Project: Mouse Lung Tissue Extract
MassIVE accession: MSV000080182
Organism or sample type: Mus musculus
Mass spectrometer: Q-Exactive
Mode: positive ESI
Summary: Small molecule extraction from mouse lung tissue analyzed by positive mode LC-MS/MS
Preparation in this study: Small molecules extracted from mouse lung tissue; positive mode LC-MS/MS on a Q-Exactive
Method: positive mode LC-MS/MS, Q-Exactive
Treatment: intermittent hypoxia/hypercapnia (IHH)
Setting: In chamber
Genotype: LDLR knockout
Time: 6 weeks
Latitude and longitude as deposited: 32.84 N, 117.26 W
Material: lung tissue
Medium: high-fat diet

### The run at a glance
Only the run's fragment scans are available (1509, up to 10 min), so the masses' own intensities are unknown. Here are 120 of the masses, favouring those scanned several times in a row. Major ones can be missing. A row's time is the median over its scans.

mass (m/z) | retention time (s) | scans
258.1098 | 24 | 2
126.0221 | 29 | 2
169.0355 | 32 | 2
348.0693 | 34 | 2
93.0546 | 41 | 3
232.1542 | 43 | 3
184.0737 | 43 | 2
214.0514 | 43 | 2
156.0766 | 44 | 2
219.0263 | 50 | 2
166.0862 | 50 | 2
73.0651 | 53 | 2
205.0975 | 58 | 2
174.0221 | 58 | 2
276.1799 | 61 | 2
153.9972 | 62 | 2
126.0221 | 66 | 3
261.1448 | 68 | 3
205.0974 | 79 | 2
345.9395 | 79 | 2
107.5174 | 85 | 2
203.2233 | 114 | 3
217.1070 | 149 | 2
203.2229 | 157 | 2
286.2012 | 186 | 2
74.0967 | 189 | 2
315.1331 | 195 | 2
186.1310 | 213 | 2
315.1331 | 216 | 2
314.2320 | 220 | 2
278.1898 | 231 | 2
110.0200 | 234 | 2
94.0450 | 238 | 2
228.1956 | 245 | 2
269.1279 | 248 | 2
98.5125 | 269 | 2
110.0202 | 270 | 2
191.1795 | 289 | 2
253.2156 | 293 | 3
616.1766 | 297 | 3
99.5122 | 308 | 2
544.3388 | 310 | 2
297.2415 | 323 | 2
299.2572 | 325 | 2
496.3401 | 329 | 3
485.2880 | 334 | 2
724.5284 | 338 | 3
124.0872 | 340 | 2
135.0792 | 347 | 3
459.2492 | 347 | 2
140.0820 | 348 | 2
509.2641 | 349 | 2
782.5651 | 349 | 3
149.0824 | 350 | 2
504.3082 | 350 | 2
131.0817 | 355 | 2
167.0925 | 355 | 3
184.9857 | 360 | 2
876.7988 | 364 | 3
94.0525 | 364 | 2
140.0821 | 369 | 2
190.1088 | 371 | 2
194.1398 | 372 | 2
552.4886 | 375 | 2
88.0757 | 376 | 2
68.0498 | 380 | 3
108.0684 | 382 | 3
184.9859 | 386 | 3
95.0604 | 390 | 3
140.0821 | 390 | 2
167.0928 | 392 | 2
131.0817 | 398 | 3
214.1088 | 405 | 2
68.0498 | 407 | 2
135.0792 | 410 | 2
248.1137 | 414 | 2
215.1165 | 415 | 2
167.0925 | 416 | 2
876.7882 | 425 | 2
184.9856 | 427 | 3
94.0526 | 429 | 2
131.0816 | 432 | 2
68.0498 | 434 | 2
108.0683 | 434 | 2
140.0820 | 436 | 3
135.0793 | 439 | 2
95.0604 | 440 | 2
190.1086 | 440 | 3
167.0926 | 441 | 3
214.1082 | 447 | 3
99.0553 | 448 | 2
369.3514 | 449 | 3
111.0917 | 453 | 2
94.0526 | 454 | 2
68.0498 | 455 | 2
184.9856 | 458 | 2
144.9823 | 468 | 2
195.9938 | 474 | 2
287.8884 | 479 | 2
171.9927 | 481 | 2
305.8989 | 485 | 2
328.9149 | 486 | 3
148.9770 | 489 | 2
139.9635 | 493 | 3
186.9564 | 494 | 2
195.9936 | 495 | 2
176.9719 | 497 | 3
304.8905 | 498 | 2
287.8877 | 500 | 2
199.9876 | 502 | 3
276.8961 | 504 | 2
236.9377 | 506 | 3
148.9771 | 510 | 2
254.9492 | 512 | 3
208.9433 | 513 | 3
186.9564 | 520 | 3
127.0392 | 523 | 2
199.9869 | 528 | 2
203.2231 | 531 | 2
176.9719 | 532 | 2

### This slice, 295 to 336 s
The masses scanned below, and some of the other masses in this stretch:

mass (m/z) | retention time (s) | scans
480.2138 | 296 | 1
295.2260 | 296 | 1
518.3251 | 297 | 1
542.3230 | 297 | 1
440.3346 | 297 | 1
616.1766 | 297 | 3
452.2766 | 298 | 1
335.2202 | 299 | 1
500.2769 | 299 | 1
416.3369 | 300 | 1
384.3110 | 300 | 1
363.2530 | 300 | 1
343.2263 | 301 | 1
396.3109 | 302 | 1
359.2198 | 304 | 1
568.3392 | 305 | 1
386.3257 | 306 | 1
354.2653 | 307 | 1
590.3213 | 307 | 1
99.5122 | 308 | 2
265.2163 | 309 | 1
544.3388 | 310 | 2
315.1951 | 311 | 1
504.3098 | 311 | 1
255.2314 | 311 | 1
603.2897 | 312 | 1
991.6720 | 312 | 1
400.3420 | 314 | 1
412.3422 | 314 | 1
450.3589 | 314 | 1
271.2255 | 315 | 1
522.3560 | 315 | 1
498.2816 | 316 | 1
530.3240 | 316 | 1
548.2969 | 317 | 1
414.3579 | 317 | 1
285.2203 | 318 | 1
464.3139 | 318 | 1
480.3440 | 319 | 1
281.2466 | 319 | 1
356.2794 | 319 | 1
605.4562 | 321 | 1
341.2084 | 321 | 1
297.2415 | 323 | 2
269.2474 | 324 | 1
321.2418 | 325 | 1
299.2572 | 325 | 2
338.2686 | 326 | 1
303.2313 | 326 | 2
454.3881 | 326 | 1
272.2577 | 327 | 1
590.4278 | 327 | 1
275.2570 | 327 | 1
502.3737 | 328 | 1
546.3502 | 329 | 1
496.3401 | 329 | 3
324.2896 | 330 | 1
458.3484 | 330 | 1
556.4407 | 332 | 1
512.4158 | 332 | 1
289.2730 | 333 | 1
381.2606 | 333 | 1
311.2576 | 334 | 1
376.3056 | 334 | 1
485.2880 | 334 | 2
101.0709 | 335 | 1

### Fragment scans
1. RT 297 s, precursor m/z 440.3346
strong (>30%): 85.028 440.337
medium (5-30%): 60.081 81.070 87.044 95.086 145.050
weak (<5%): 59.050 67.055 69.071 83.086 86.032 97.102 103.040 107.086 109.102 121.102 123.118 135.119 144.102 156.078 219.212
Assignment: acylcarnitine; CAR 18:2;O; C25H45NO5; [M+H]+.
Peak assignments: 60.081 = C3H10N+; 67.055 = C5H7+; 81.070 = C6H9+; 85.028 = C4H5O2+; 87.044 = C4H7O2+; 95.086 = C7H11+; 109.102 = C8H13+; 144.102 = C7H14NO2+; 145.050 = C6H9O4+; 440.337 = C25H46NO5+ precursor

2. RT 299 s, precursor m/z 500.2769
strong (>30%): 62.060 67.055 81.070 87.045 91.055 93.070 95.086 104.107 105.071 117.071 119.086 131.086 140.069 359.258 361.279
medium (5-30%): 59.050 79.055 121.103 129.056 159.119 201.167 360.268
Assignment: Ion formula C25H43NO7P+; adduct and structure open. Confidence 1.00. Class: Glycerophospholipids.
Peak assignments: 59.050 = C3H7O+; 62.060 = C2H8NO+; 67.055 = C5H7+; 79.055 = C6H7+; 81.070 = C6H9+; 87.045 = C4H7O2+; 91.055 = C7H7+; 93.070 = C7H9+; 95.086 = C7H11+; 104.107 = C5H14NO+; 105.071 = C8H9+; 119.086 = C9H11+; 129.056 = C9H7N+•; 131.086 = C10H11+; 359.258 = C23H35O3+; 360.268 = C19H39NO3P+

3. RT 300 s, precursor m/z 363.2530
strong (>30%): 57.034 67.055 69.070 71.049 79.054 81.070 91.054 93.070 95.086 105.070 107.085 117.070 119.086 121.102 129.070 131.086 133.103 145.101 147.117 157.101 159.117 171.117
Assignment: Ion C22H35O4+, likely [M+H]+ of C22H34O4; structure open. Confidence 0.71.
Peak assignments: 57.034 = C3H5O+; 67.055 = C5H7+; 69.070 = C5H9+; 71.049 = C4H7O+; 79.054 = C6H7+; 81.070 = C6H9+; 91.054 = C7H7+; 93.070 = C7H9+; 95.086 = C7H11+; 105.070 = C8H9+; 107.085 = C8H11+; 117.070 = C9H9+; 119.086 = C9H11+; 121.102 = C9H13+; 129.070 = C10H9+; 131.086 = C10H11+; 145.101 = C11H13+; 147.117 = C11H15+; 157.101 = C12H13+; 159.117 = C12H15+; 171.117 = C13H15+

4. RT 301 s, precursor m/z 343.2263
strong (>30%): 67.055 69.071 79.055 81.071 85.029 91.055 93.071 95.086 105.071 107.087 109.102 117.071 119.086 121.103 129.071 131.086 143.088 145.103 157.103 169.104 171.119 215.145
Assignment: Ion formula C22H31O3+; adduct and structure open. Confidence 0.99.
Peak assignments: 67.055 = C5H7+; 69.071 = C5H9+; 79.055 = C6H7+; 81.071 = C6H9+; 85.029 = C4H5O2+; 91.055 = C7H7+; 93.071 = C7H9+; 95.086 = C7H11+; 105.071 = C8H9+; 107.087 = C8H11+; 109.102 = C8H13+; 117.071 = C9H9+; 119.086 = C9H11+; 131.086 = C10H11+

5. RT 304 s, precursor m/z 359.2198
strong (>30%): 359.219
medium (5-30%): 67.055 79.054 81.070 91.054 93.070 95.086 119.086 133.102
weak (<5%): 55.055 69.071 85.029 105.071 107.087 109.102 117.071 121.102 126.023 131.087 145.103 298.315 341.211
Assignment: Ion formula C22H31O4+; adduct and structure open. Confidence 1.00.
Peak assignments: 55.055 = C4H7+; 67.055 = C5H7+; 69.071 = C5H9+; 79.054 = C6H7+; 81.070 = C6H9+; 85.029 = C4H5O2+; 91.054 = C7H7+; 93.070 = C7H9+; 95.086 = C7H11+; 105.071 = C8H9+; 107.087 = C8H11+; 109.102 = C8H13+; 119.086 = C9H11+; 121.102 = C9H13+; 133.102 = C10H13+; 341.211 = C22H29O3+; 359.219 = C22H31O4+ precursor

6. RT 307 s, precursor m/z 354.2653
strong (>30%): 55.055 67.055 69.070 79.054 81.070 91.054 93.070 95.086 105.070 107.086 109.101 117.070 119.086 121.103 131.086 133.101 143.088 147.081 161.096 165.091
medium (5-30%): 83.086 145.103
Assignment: Ion C20H36NO4+, likely [M+NH4]+ of C20H32O4; structure open. Confidence 0.94. Class: Fatty Acyls.
Peak assignments: 55.055 = C4H7+; 67.055 = C5H7+; 69.070 = C5H9+; 79.054 = C6H7+; 81.070 = C6H9+; 83.086 = C6H11+; 91.054 = C7H7+; 93.070 = C7H9+; 95.086 = C7H11+; 105.070 = C8H9+; 107.086 = C8H11+; 109.101 = C8H13+; 117.070 = C9H9+; 119.086 = C9H11+; 131.086 = C10H11+; 133.101 = C10H13+; 147.081 = C10H11O+; 161.096 = C11H13O+; 165.091 = C10H13O2+

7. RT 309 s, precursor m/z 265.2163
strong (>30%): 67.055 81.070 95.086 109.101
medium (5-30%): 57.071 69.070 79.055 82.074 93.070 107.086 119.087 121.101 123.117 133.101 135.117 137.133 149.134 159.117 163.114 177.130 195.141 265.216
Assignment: Ion formula C17H29O2+; adduct and structure open. Confidence 1.00.
Peak assignments: 57.071 = C4H9+; 67.055 = C5H7+; 69.070 = C5H9+; 79.055 = C6H7+; 81.070 = C6H9+; 93.070 = C7H9+; 95.086 = C7H11+; 107.086 = C8H11+; 109.101 = C8H13+; 121.101 = C9H13+; 123.117 = C9H15+; 133.101 = C10H13+; 135.117 = C10H15+; 137.133 = C10H17+; 265.216 = C17H29O2+ precursor

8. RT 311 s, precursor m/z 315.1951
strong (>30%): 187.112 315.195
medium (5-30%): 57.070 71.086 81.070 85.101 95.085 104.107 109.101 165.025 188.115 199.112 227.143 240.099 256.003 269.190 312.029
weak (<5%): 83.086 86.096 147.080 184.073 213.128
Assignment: Level 3: C20H26O3 | [M+H]+ | 1,4a-dimethyl-9-oxo-7-propan-2-yl-3,4,10,10a-tetrahydro-2H-phenanthrene-1-carboxylic acid or isomer | CC(C)c1ccc2c(c1)C(=O)CC1C(C)(C(=O)O)CCCC21C. Compound class: Lipids and lipid-like molecules > Prenol lipids.
Peak assignments: 147.080 = C10H11O+; 187.112 = C13H15O+; 199.112 = C14H15O+; 213.128 = C15H17O+; 227.143 = C16H19O+; 269.190 = C19H25O+; 315.195 = C20H27O3+ precursor

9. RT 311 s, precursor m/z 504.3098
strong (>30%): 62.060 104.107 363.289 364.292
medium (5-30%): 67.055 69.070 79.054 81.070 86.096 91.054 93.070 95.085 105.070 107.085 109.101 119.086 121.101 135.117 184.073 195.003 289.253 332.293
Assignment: Ion formula C25H47NO7P+; adduct and structure open. Confidence 1.00. Class: Glycerophospholipids.
Peak assignments: 62.060 = C2H8NO+; 67.055 = C5H7+; 69.070 = C5H9+; 79.054 = C6H7+; 81.070 = C6H9+; 86.096 = C5H12N+; 91.054 = C7H7+; 93.070 = C7H9+; 95.085 = C7H11+; 104.107 = C5H14NO+; 105.070 = C8H9+; 107.085 = C8H11+; 109.101 = C8H13+; 119.086 = C9H11+; 121.101 = C9H13+; 135.117 = C10H15+; 184.073 = C5H15NO4P+; 289.253 = C20H33O+; 332.293 = C22H38NO+; 363.289 = C23H39O3+

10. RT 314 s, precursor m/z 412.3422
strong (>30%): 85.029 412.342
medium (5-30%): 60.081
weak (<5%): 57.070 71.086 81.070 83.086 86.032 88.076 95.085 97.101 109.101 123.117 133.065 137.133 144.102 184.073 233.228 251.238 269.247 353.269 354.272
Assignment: CAR 17:1, C24H45NO4, [M+H]+; acylcarnitine by its class-specific fragments. The chain is known only by its carbons and double bonds.
Peak assignments: 60.081 = C3H10N+; 85.029 = C4H5O2+; 353.269 = C21H37O4+; 412.342 = C24H46NO4+ precursor

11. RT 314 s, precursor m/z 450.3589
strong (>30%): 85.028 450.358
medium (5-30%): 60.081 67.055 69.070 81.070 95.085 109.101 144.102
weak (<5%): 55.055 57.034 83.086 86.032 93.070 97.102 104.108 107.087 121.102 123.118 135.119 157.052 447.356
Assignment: Ion formula C27H48NO4+; adduct and structure open. Confidence 1.00. Class: Fatty Acyls.
Peak assignments: 60.081 = C3H10N+; 67.055 = C5H7+; 69.070 = C5H9+; 81.070 = C6H9+; 83.086 = C6H11+; 85.028 = C4H5O2+; 93.070 = C7H9+; 95.085 = C7H11+; 109.101 = C8H13+; 121.102 = C9H13+; 144.102 = C7H14NO2+; 450.358 = C27H48NO4+ precursor

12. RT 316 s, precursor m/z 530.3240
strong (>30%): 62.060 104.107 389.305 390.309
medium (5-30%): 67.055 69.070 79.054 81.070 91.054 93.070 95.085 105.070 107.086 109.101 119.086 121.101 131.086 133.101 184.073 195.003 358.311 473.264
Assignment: Ion formula C27H49NO7P+; adduct and structure open. Confidence 0.97. Class: Glycerophospholipids.
Peak assignments: 62.060 = C2H8NO+; 67.055 = C5H7+; 69.070 = C5H9+; 79.054 = C6H7+; 81.070 = C6H9+; 91.054 = C7H7+; 93.070 = C7H9+; 95.085 = C7H11+; 104.107 = C5H14NO+; 105.070 = C8H9+; 107.086 = C8H11+; 109.101 = C8H13+; 119.086 = C9H11+; 121.101 = C9H13+; 131.086 = C10H11+; 133.101 = C10H13+; 184.073 = C5H15NO4P+; 358.311 = C24H40NO+; 389.305 = C25H41O3+; 473.264 = C24H42O7P+

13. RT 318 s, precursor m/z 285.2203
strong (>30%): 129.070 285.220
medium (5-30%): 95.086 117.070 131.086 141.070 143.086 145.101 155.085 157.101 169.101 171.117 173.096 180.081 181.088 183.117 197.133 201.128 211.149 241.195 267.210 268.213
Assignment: Ion formula C20H29O+; adduct and structure open. Confidence 1.00.
Peak assignments: 95.086 = C7H11+; 117.070 = C9H9+; 129.070 = C10H9+; 131.086 = C10H11+; 141.070 = C11H9+; 143.086 = C11H11+; 145.101 = C11H13+; 155.085 = C12H11+; 157.101 = C12H13+; 169.101 = C13H13+; 171.117 = C13H15+; 173.096 = C12H13O+; 183.117 = C14H15+; 197.133 = C15H17+; 201.128 = C14H17O+; 211.149 = C16H19+; 241.195 = C18H25+; 267.210 = C20H27+; 285.220 = C20H29O+ precursor

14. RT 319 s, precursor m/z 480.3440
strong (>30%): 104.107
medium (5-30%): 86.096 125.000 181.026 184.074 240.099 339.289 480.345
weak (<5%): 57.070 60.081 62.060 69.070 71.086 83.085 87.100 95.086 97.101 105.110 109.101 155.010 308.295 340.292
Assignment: Ion formula C24H51NO6P+; adduct and structure open. Confidence 1.00. Class: Glycerophospholipids.
Peak assignments: 60.081 = C3H10N+; 86.096 = C5H12N+; 104.107 = C5H14NO+; 125.000 = C2H6O4P+; 181.026 = C5H10O5P+; 184.074 = C5H15NO4P+; 240.099 = C8H19NO5P+; 339.289 = C21H39O3+; 480.345 = C24H51NO6P+ precursor

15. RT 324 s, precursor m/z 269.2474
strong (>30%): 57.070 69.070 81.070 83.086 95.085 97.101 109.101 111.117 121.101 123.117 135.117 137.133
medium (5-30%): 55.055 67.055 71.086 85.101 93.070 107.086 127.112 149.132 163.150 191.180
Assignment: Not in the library, but it fragments like FA 18:1 offset by -14.0157 = -CH2. Likely C17H32O2, observed as [M+H]+. Reads as one CH2 fewer (demethylated form or lower homolog). The link is tentative.
Peak assignments: 55.055 = C4H7+; 57.070 = C4H9+; 67.055 = C5H7+; 69.070 = C5H9+; 71.086 = C5H11+; 81.070 = C6H9+; 83.086 = C6H11+; 85.101 = C6H13+; 93.070 = C7H9+; 95.085 = C7H11+; 97.101 = C7H13+; 107.086 = C8H11+; 109.101 = C8H13+; 111.117 = C8H15+; 121.101 = C9H13+; 123.117 = C9H15+; 127.112 = C8H15O+; 135.117 = C10H15+; 137.133 = C10H17+; 191.180 = C14H23+

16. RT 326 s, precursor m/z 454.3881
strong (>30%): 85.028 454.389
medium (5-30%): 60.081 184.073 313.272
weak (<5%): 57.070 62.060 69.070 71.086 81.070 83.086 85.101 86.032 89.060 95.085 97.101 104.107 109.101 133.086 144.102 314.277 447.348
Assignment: Level 3: CAR 20:1 | C27H51NO4 | [M+H]+. The chain is known only by its carbons and double bonds.
Peak assignments: 57.070 = C4H9+; 60.081 = C3H10N+; 71.086 = C5H11+; 85.028 = C4H5O2+; 313.272 = C19H37O3+; 454.389 = C27H52NO4+ precursor

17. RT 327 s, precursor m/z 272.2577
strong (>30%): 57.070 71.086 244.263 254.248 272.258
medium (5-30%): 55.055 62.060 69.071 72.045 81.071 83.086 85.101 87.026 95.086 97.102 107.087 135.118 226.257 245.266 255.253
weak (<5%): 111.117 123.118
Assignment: Ion formula C16H34NO2+; adduct and structure open. Confidence 1.00.
Peak assignments: 55.055 = C4H7+; 57.070 = C4H9+; 62.060 = C2H8NO+; 69.071 = C5H9+; 71.086 = C5H11+; 72.045 = C3H6NO+; 81.071 = C6H9+; 83.086 = C6H11+; 85.101 = C6H13+; 95.086 = C7H11+; 97.102 = C7H13+; 107.087 = C8H11+; 244.263 = C15H34NO+; 254.248 = C16H32NO+; 272.258 = C16H34NO2+ precursor

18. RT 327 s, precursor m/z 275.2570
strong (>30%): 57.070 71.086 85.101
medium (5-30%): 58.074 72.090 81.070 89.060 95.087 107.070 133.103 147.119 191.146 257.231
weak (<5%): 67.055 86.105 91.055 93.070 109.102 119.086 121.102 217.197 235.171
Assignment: Ion C16H35O3+, likely [M+H]+ of C16H34O3; structure open. Confidence 0.98.
Peak assignments: 57.070 = C4H9+; 71.086 = C5H11+; 81.070 = C6H9+; 85.101 = C6H13+; 95.087 = C7H11+; 107.070 = C4H11O3+

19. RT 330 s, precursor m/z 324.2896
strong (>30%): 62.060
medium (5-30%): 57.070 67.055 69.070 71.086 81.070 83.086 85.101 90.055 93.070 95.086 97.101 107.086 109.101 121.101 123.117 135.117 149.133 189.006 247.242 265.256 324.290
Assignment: N-acylethanolamine; NAE 18:2; C20H37NO2; [M+H]+. Double-bond position and branching are not determined.
Peak assignments: 57.070 = C4H9+; 62.060 = C2H8NO+; 67.055 = C5H7+; 69.070 = C5H9+; 71.086 = C5H11+; 81.070 = C6H9+; 83.086 = C6H11+; 85.101 = C6H13+; 90.055 = C3H8NO2+; 93.070 = C7H9+; 95.086 = C7H11+; 97.101 = C7H13+; 107.086 = C8H11+; 109.101 = C8H13+; 121.101 = C9H13+; 123.117 = C9H15+; 135.117 = C10H15+; 149.133 = C11H17+; 247.242 = C18H31+; 324.290 = C20H38NO2+ precursor

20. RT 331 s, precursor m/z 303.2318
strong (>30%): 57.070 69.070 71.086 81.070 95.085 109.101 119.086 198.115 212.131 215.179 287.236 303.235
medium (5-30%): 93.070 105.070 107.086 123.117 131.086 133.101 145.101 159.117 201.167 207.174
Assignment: Ion formula C20H31O2+; adduct and structure open. Confidence 1.00.
Peak assignments: 57.070 = C4H9+; 69.070 = C5H9+; 71.086 = C5H11+; 81.070 = C6H9+; 93.070 = C7H9+; 95.085 = C7H11+; 105.070 = C8H9+; 107.086 = C8H11+; 109.101 = C8H13+; 119.086 = C9H11+; 123.117 = C9H15+; 131.086 = C10H11+; 133.101 = C10H13+; 145.101 = C11H13+; 159.117 = C12H15+; 207.174 = C14H23O+; 215.179 = C16H23+; 303.235 = C20H31O2+ precursor

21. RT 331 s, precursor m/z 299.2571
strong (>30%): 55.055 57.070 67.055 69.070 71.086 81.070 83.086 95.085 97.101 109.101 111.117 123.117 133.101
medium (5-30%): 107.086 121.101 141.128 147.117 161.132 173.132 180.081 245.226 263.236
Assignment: Ion formula C18H35O3+; adduct and structure open. Confidence 1.00.
Peak assignments: 55.055 = C4H7+; 57.070 = C4H9+; 67.055 = C5H7+; 69.070 = C5H9+; 71.086 = C5H11+; 81.070 = C6H9+; 83.086 = C6H11+; 95.085 = C7H11+; 97.101 = C7H13+; 107.086 = C8H11+; 109.101 = C8H13+; 111.117 = C8H15+; 121.101 = C9H13+; 123.117 = C9H15+; 133.101 = C10H13+; 141.128 = C9H17O+; 147.117 = C11H15+; 161.132 = C12H17+; 245.226 = C18H29+; 263.236 = C18H31O+

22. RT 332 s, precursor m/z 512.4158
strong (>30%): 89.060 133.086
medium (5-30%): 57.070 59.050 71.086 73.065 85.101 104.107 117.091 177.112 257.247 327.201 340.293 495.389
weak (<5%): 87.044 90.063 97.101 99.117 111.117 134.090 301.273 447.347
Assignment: Ion formula C26H58NO8+; adduct and structure open. Confidence 1.00. Class: Organooxygen compounds.
Peak assignments: 57.070 = C4H9+; 59.050 = C3H7O+; 71.086 = C5H11+; 73.065 = C4H9O+; 85.101 = C6H13+; 87.044 = C4H7O2+; 89.060 = C4H9O2+; 97.101 = C7H13+; 117.091 = C6H13O2+; 133.086 = C6H13O3+; 177.112 = C8H17O4+; 257.247 = C16H33O2+; 327.201 = C14H31O8+; 495.389 = C26H55O8+

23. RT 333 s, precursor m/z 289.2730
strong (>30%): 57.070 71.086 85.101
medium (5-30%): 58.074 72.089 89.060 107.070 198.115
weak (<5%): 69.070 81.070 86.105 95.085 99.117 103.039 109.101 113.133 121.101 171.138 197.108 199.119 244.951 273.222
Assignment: Ion C17H37O3+, likely [M+H]+ of C17H36O3; structure open. Confidence 0.98. Class: Organooxygen compounds.
Peak assignments: 57.070 = C4H9+; 71.086 = C5H11+; 85.101 = C6H13+; 99.117 = C7H15+; 107.070 = C4H11O3+
Chance of each structure for C17H36O3 [M+H]+: 2-(2-tridecoxyethoxy)ethanol, CCCCCCCCCCCCCOCCOCCO, p=0.27; none of these, p=0.73

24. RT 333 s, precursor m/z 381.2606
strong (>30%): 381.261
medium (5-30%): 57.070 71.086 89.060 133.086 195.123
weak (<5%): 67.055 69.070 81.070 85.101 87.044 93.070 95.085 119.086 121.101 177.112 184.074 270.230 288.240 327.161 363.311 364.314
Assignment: Ion C20H38NaO5+, likely [M+Na]+ of C20H38O5; structure open. Confidence 0.93. Class: Fatty Acyls. This ion alone may not settle the call.
Peak assignments: 57.070 = C4H9+; 67.055 = C5H7+; 69.070 = C5H9+; 71.086 = C5H11+; 81.070 = C6H9+; 85.101 = C6H13+; 87.044 = C4H7O2+; 93.070 = C7H9+; 95.085 = C7H11+; 119.086 = C9H11+; 121.101 = C9H13+; 195.123 = C8H19O5+; 381.261 = C20H38NaO5+ precursor

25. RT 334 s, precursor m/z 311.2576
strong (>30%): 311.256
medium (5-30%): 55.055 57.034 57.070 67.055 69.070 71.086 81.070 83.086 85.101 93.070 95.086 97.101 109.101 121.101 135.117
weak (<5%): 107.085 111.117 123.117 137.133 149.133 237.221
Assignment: Ion formula C19H35O3+; adduct and structure open. Confidence 1.00.
Peak assignments: 55.055 = C4H7+; 57.034 = C3H5O+; 57.070 = C4H9+; 67.055 = C5H7+; 69.070 = C5H9+; 71.086 = C5H11+; 81.070 = C6H9+; 83.086 = C6H11+; 85.101 = C6H13+; 93.070 = C7H9+; 95.086 = C7H11+; 97.101 = C7H13+; 107.085 = C8H11+; 109.101 = C8H13+; 111.117 = C8H15+; 121.101 = C9H13+; 123.117 = C9H15+; 135.117 = C10H15+; 137.133 = C10H17+; 149.133 = C11H17+; 237.221 = C16H29O+; 311.256 = C19H35O3+ precursor

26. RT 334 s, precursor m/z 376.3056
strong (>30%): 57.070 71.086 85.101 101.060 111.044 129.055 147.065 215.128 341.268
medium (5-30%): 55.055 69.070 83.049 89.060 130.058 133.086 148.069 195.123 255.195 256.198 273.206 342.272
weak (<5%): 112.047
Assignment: Elutes with scan 24, and the two masses fit one molecule, C20H38O5, as [M+Na]+ there and [M+NH4]+ here. So this ion is probably C20H42NO5+.
Peak assignments: 55.055 = C4H7+; 57.070 = C4H9+; 69.070 = C5H9+; 71.086 = C5H11+; 83.049 = C5H7O+; 85.101 = C6H13+; 101.060 = C5H9O2+; 111.044 = C6H7O2+; 129.055 = C6H9O3+; 147.065 = C6H11O4+; 195.123 = C8H19O5+; 273.206 = C15H29O4+; 341.268 = C20H37O4+

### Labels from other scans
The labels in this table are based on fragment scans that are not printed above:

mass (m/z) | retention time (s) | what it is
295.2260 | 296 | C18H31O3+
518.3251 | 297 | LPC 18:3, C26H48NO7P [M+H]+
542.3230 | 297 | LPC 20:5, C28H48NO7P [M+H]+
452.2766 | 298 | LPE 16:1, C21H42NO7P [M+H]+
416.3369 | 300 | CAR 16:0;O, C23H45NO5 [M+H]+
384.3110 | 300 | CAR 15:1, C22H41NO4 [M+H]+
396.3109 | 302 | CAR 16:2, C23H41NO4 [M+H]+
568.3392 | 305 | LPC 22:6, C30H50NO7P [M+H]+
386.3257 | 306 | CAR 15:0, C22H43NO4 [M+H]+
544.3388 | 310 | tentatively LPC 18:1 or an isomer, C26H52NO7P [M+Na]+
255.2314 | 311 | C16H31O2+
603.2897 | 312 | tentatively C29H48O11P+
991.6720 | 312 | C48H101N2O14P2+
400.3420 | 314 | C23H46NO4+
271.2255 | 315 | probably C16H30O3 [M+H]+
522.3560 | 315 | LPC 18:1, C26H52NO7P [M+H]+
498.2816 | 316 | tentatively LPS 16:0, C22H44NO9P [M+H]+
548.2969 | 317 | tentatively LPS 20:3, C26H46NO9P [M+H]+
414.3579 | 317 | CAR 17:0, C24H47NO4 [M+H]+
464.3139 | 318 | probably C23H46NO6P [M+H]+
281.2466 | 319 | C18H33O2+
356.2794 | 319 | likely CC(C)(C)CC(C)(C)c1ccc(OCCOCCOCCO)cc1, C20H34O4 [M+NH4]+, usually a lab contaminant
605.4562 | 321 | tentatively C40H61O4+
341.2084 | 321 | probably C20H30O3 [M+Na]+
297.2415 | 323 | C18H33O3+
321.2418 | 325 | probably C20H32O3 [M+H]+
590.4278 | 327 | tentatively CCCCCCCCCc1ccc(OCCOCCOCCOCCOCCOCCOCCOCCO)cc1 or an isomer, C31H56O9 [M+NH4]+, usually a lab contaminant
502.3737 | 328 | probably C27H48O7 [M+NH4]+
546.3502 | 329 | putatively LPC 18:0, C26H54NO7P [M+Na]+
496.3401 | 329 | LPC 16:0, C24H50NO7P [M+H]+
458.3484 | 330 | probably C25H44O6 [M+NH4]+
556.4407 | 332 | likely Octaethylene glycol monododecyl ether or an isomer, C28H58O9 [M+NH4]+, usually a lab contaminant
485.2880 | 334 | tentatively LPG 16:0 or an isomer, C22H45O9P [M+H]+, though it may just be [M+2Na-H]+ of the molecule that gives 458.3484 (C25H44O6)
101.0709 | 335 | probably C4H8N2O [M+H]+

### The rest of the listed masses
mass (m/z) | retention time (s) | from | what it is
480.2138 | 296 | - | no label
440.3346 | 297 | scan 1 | CAR 18:2;O, C25H45NO5 [M+H]+
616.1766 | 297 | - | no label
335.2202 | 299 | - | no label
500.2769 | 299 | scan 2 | C25H43NO7P+
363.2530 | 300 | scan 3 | probably C22H34O4 [M+H]+
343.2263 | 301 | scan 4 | C22H31O3+
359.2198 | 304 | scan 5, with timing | C22H31O4+, though it may just be [M+Na]+ of the molecule that gives 354.2653 (C20H32O4)
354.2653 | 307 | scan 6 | probably C20H32O4 [M+NH4]+
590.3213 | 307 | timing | probably [M+Na]+ of the molecule that gives 568.3392 (LPC 22:6)
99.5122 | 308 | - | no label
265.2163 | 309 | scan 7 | C17H29O2+
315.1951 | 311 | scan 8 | tentatively 1,4a-dimethyl-9-oxo-7-propan-2-yl-3,4,10,10a-tetrahydro-2H-phenanthrene-1-carboxylic acid or an isomer, C20H26O3 [M+H]+
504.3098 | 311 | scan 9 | C25H47NO7P+
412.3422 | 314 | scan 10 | CAR 17:1, C24H45NO4 [M+H]+
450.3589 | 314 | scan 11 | C27H48NO4+
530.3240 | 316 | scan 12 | C27H49NO7P+
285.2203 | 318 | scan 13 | C20H29O+
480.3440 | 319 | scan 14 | C24H51NO6P+
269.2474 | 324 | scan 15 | probably C17H32O2 [M+H]+
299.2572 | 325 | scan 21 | C18H35O3+
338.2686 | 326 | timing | probably [M+NH4]+ of the molecule that gives 321.2418 (C20H32O3)
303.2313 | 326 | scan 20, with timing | probably [M+H-H2O]+ of the molecule that gives 321.2418 (C20H32O3)
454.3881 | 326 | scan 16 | CAR 20:1, C27H51NO4 [M+H]+
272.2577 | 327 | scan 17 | C16H34NO2+
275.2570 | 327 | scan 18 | probably C16H34O3 [M+H]+
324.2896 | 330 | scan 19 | NAE 18:2, C20H37NO2 [M+H]+
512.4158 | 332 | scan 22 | C26H58NO8+
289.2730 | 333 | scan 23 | probably C17H36O3 [M+H]+
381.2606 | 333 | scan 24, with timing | probably [M+Na]+ of the molecule that gives 376.3056 (C20H38O5)
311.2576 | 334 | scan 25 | C19H35O3+
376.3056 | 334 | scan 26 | probably C20H38O5 [M+NH4]+

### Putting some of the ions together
- At 305 s, 2 masses probably come from one molecule, LPC 22:6 (C30H50NO7P): 568.3392 [M+H]+ and 590.3213 [M+Na]+.
- At 325 s, 3 masses probably come from one molecule, C20H32O3: 321.2418 [M+H]+, 338.2686 [M+NH4]+ and 303.2313 [M+H-H2O]+.
- At 334 s, 2 masses probably come from one molecule, C20H38O5: 376.3056 [M+NH4]+ and 381.2606 [M+Na]+.